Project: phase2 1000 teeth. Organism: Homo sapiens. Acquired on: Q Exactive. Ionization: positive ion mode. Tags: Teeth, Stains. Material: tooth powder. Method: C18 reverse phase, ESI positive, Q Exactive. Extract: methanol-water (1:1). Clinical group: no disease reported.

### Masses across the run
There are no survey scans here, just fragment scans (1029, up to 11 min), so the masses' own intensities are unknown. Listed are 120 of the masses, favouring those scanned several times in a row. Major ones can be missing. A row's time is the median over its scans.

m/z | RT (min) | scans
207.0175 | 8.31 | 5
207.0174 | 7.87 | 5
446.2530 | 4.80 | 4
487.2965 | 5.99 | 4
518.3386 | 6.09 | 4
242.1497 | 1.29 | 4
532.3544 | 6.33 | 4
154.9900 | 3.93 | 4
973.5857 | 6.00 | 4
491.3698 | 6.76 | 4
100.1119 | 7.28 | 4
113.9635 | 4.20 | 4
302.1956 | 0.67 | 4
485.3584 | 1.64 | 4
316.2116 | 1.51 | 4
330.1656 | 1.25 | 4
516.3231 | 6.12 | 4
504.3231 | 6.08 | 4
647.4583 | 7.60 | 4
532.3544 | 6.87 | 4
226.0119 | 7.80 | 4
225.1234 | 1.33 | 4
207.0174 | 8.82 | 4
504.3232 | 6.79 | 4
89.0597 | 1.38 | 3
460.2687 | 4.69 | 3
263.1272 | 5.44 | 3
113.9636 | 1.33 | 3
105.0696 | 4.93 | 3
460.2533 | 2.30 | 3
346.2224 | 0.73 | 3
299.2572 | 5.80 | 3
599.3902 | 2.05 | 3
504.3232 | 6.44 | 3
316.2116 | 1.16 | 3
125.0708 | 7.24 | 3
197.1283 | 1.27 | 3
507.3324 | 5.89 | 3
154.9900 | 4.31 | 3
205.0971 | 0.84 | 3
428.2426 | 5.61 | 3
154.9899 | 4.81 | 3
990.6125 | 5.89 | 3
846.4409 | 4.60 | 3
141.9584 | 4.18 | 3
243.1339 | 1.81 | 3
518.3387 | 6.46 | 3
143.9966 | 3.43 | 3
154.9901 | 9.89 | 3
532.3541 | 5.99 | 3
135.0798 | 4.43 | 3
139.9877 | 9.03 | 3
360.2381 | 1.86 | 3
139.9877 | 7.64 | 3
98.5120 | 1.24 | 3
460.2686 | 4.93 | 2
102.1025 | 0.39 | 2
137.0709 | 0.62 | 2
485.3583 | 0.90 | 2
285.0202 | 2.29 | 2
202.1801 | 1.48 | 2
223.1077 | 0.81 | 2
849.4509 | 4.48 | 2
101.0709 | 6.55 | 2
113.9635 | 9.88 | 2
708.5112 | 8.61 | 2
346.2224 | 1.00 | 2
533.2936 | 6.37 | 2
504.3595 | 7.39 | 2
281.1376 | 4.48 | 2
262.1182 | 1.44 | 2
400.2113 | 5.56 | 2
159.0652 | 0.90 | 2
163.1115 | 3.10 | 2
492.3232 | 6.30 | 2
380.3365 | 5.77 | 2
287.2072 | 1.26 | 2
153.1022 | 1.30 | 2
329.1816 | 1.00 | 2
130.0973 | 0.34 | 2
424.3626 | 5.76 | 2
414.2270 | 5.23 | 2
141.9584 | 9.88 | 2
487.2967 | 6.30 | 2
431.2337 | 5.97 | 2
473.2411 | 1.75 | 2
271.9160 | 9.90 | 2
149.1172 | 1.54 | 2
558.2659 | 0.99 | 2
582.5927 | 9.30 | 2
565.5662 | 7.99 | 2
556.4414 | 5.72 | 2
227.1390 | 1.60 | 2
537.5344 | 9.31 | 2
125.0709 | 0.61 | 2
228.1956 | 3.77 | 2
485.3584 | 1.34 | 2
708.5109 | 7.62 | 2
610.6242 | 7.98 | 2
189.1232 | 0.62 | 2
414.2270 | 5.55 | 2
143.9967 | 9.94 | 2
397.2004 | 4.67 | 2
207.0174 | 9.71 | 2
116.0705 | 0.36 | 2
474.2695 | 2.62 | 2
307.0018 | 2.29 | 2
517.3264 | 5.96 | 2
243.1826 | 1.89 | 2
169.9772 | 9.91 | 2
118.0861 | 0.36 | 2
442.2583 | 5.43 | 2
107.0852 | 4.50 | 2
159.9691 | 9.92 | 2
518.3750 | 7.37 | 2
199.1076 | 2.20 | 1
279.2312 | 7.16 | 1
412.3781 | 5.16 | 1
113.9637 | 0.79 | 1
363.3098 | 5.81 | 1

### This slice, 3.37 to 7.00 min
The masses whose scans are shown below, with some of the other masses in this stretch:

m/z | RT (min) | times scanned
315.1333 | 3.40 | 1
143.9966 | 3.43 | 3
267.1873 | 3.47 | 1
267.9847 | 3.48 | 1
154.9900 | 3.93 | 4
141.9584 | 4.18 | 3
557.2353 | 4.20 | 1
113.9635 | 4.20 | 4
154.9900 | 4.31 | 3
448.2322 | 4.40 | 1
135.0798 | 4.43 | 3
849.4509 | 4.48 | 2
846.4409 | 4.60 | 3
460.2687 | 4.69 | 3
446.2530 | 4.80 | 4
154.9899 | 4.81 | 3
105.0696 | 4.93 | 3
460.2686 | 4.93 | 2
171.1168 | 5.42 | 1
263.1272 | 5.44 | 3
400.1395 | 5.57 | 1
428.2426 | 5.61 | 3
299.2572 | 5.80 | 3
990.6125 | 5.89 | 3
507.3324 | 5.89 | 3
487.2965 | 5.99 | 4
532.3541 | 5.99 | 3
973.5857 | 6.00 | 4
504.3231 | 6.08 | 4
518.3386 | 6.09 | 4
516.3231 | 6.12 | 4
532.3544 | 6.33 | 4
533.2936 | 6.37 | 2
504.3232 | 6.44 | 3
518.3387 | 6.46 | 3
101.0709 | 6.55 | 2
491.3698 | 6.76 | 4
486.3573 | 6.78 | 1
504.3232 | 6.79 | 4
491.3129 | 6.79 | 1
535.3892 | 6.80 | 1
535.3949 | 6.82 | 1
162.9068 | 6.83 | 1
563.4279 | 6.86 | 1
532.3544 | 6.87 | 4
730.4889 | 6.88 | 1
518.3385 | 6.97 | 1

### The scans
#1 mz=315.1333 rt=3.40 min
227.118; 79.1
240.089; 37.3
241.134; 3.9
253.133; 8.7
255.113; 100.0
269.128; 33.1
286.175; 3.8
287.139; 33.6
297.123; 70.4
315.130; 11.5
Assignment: Tentatively C=CC1=C(C)C(=O)NC1=Cc1[nH]c(C=O)c(CCC(=O)O)c1C or a related isomer (C17H18N2O4, [M+H]+).
Fragment ions:
  315.130: precursor
  297.123: C17H17N2O3+ (H2O lost)
  287.139: C16H19N2O3+ (CO lost)
  269.128: C16H17N2O2+ (CH2O2 lost)
  255.113: C15H15N2O2+ (C2H4O2 lost)
  253.133: C16H17N2O+ (CH2O3 lost)
  240.089: C14H12N2O2+•
  227.118: C14H15N2O+ (C3H4O3 lost)
Possible structures for C17H18N2O4 [M+H]+ (probability):
  C=CC1=C(C)C(=O)NC1=Cc1[nH]c(C=O)c(CCC(=O)O)c1C (41%)
  C=CC1=C(C)C(=Cc2[nH]c(C=O)c(CCC(=O)O)c2C)NC1=O (23%)
  other (36%)

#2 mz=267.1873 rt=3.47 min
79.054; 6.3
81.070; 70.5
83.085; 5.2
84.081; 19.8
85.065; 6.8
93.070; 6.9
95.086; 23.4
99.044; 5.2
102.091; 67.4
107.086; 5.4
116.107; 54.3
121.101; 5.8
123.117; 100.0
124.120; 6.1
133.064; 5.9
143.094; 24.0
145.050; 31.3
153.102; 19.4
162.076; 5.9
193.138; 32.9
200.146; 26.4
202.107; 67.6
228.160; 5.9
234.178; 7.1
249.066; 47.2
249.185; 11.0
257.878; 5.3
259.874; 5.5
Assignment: Fragments with one fitting formula: 123.117 C9H15+, 121.101 C9H13+, 107.086 C8H11+, 95.086 C7H11+, 93.070 C7H9+, 84.081 C5H10N+, 83.085 C6H11+, 81.070 C6H9+, 79.054 C6H7+.

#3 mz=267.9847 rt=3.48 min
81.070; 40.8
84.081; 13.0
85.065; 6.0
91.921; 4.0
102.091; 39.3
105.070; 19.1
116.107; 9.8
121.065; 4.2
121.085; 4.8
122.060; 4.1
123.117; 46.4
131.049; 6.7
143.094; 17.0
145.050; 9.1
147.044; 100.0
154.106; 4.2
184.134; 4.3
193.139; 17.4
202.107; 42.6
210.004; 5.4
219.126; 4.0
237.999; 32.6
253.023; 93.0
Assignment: No annotation.

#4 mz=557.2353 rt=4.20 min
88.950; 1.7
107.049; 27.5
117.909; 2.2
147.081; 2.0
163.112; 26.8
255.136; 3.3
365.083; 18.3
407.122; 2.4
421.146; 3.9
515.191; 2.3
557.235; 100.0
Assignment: Ranked ion formulas (unconfirmed): C28H38NaO10+, score 0.50. Top candidate: [M+Na]+ of C28H38O10. Under C28H38NaO10+: assigned product ions: 515.191 C25H32NaO10+, 421.146 C19H26NaO9+, 365.083 C15H18NaO9+, 255.136 C15H20NaO2+, 163.112 C11H15O+, 147.081 C10H11O+, 107.049 C7H7O+.

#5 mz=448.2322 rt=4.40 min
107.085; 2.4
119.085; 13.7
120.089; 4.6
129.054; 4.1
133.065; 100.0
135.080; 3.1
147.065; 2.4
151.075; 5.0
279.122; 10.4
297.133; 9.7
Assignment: Likely formula C24H30O7 ([M+NH4]+, ion C24H34NO7+).
Fragment ions:
  297.133: C15H21O6+
  279.122: C15H19O5+
  151.075: C9H11O2+
  133.065: C9H9O+
  129.054: C6H9O3+
  119.085: C9H11+

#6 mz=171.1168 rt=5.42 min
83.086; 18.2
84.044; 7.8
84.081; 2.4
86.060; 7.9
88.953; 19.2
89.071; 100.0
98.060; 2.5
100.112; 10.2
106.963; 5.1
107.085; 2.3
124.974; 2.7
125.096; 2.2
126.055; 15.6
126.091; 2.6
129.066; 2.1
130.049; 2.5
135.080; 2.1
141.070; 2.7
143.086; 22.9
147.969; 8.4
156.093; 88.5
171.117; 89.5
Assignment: The ion is C13H15+.

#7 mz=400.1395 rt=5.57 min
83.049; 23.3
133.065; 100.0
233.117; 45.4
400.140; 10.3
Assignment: Ranked ion formulas (unconfirmed): C21H22NO7+, score 0.76. Under C21H22NO7+: assigned product ions: 233.117 C14H17O3+, 133.065 C9H9O+, 83.049 C5H7O+.

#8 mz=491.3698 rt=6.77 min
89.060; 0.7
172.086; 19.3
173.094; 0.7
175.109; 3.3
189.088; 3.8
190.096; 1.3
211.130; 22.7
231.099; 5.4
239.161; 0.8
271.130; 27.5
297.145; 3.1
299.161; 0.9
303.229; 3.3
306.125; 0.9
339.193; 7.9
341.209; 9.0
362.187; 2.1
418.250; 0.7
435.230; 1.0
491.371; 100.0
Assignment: Best ion formula, uncertain: C28H52NaO5+.
Fragment ions:
  491.371: precursor
  303.229: C18H32NaO2+
  211.130: C10H20NaO3+
  189.088: C10H14NaO2+
  175.109: C10H16NaO+

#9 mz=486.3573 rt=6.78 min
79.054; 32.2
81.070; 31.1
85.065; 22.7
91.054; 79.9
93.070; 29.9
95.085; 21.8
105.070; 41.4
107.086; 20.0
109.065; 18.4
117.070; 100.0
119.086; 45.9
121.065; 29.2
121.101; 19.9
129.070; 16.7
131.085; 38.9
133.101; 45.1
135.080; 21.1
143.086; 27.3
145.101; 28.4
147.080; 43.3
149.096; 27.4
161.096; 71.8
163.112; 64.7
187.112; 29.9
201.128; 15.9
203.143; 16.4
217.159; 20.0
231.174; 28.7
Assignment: Best ion formula, uncertain: C30H48NO4+.
Fragment ions:
  231.174: C16H23O+
  217.159: C15H21O+
  203.143: C14H19O+
  201.128: C14H17O+
  187.112: C13H15O+
  163.112: C11H15O+
  161.096: C11H13O+
  149.096: C10H13O+
  147.080: C10H11O+
  145.101: C11H13+
  143.086: C11H11+
  135.080: C9H11O+
  133.101: C10H13+
  131.085: C10H11+
  129.070: C10H9+
  121.101: C9H13+
  121.065: C8H9O+
  119.086: C9H11+
  117.070: C9H9+
  109.065: C7H9O+
  107.086: C8H11+
  105.070: C8H9+
  95.085: C7H11+
  93.070: C7H9+
  91.054: C7H7+
  85.065: C5H9O+
  81.070: C6H9+
  79.054: C6H7+

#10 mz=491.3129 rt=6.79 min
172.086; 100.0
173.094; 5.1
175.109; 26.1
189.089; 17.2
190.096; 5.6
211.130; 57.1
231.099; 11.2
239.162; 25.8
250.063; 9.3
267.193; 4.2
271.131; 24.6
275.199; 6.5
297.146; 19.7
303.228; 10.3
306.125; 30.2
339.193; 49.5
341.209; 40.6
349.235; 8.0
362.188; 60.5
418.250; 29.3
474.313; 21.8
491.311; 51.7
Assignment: Best ion formula, uncertain: C30H44NaO4+. Another ion of the same compound would help confirm this.
Fragment ions:
  491.311: precursor
  474.313: C30H43NaO3+•
  349.235: C19H34NaO4+
  341.209: C20H30NaO3+
  339.193: C20H28NaO3+
  303.228: C18H32NaO2+
  297.146: C17H22NaO3+
  275.199: C16H28NaO2+
  271.131: C15H20NaO3+
  267.193: C14H28NaO3+
  239.162: C12H24NaO3+
  231.099: C12H16NaO3+
  211.130: C10H20NaO3+
  189.089: C10H14NaO2+
  175.109: C10H16NaO+
  173.094: C10H14NaO+
  172.086: C10H13NaO+•

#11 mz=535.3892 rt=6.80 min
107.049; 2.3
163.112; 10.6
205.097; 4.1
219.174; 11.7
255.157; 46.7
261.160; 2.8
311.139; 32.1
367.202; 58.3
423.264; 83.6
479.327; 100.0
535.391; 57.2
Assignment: Mass differences fit C4H8 to 479.327. Fragments with one fitting formula: 163.112 C11H15O+.

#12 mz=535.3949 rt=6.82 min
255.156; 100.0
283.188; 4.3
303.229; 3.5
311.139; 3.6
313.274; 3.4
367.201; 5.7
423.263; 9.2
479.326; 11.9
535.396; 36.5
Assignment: Likely formula C30H56O6 ([M+Na]+, ion C30H56NaO6+). This scan alone may not settle the call.
Fragment ions:
  535.396: precursor
  283.188: C14H28NaO4+
  255.156: C12H24NaO4+

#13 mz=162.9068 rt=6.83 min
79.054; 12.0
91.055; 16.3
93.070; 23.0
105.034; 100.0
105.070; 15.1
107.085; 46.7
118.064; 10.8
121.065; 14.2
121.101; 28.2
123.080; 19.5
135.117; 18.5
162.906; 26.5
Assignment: No confident match or formula.

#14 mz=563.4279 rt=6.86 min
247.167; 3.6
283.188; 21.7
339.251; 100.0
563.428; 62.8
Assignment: Best ion formula, uncertain: C32H60NaO6+.
Fragment ions:
  563.428: precursor
  339.251: C18H36NaO4+
  283.188: C14H28NaO4+

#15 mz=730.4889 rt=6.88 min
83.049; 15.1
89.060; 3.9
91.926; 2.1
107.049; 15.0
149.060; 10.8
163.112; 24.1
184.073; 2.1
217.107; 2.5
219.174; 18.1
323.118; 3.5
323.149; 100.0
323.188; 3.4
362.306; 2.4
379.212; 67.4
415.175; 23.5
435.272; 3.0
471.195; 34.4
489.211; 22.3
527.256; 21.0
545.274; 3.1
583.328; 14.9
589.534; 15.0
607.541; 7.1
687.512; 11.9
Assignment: Likely formula C42H64O9 ([M+NH4]+, ion C42H68NO9+). Likely class: Benzene and substituted derivatives.
Fragment ions:
  489.211: C26H33O9+
  415.175: C23H27O7+
  379.212: C21H31O6+
  323.149: C17H23O6+
  219.174: C15H23O+
  163.112: C11H15O+
  149.060: C9H9O2+
  107.049: C7H7O+
  83.049: C5H7O+
Possible structures for C42H64O9 [M+NH4]+ (probability):
  CCC(=O)OCC(CO)(COC(=O)CCc1cc(C(C)(C)C)c(O)c(C(C)(C)C)c1)COC(=O)CCc1cc(C(C)(C)C)c(O)c(C(C)(C)C)c1 (in silico) (12%)
  CC(C)(C)c1cc(CCC(=O)OCC(CO)(COCC2CO2)COC(=O)CCc2cc(C(C)(C)C)c(O)c(C(C)(C)C)c2)cc(C(C)(C)C)c1O (in silico) (8%)
  other (80%)

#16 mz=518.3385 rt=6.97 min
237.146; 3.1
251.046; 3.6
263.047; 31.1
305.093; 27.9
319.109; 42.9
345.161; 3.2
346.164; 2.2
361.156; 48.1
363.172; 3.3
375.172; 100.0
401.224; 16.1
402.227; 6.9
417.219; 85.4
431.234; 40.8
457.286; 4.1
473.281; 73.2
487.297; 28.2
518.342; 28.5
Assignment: Mass differences fit CH5N to 487.297, C2H7N to 473.281. Ranked ion formulas (unconfirmed): C30H49NO4P+, score 0.21.

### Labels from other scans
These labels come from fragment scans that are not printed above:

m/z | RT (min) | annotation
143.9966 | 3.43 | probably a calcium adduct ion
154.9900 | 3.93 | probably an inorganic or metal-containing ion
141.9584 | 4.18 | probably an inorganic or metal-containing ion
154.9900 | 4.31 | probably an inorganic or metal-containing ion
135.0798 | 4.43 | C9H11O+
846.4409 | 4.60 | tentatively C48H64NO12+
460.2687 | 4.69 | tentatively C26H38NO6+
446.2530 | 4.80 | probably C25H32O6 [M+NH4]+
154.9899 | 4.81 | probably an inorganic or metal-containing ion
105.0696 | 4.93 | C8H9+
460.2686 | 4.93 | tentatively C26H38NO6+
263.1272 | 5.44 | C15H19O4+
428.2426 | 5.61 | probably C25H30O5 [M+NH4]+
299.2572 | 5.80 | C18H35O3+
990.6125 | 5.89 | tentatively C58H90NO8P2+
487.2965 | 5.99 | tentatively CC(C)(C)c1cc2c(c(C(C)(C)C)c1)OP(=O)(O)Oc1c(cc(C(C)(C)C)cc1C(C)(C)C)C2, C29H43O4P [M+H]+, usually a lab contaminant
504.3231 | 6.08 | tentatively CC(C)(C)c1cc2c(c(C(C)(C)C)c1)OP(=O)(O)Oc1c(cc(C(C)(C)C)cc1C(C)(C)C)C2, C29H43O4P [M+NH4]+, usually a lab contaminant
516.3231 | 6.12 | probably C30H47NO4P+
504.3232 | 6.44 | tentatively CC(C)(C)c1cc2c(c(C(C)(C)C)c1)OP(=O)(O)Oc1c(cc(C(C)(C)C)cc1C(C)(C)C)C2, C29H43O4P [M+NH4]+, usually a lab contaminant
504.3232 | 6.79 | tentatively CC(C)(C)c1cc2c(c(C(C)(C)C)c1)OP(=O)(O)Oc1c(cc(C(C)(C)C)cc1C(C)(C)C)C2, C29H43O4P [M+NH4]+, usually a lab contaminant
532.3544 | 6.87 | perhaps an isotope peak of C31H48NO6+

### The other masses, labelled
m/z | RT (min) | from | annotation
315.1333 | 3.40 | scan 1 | tentatively C=CC1=C(C)C(=O)NC1=Cc1[nH]c(C=O)c(CCC(=O)O)c1C or an isomer, C17H18N2O4 [M+H]+
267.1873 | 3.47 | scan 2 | unassigned
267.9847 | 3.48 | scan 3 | unassigned
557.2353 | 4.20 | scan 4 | unassigned
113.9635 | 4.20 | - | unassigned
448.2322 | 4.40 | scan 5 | probably C24H30O7 [M+NH4]+
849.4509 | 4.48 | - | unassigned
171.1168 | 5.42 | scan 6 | probably C13H15+
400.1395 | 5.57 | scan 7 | unassigned
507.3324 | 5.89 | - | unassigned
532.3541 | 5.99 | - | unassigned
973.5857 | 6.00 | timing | probably [2M+H]+ of the molecule that gives 487.2965 (C29H43O4P), usually a lab contaminant
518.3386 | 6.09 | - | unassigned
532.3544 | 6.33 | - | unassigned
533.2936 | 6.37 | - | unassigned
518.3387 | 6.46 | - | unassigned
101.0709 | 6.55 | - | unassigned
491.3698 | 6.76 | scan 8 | tentatively C28H52NaO5+
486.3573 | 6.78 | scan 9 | tentatively C30H48NO4+
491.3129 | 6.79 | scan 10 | tentatively C30H44NaO4+
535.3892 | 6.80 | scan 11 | unassigned
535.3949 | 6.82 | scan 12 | probably C30H56O6 [M+Na]+
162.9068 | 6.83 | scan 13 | unassigned
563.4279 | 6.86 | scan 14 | tentatively C32H60NaO6+
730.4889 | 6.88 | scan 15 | probably C42H64O9 [M+NH4]+
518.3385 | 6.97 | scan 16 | unassigned

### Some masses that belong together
- At 5.99 min, 2 masses probably come from one molecule, tentatively CC(C)(C)c1cc2c(c(C(C)(C)C)c1)OP(=O)(O)Oc1c(cc(C(C)(C)C)cc1C(C)(C)C)C2 (C29H43O4P), usually a lab contaminant: 487.2965 [M+H]+ and 973.5857 [2M+H]+.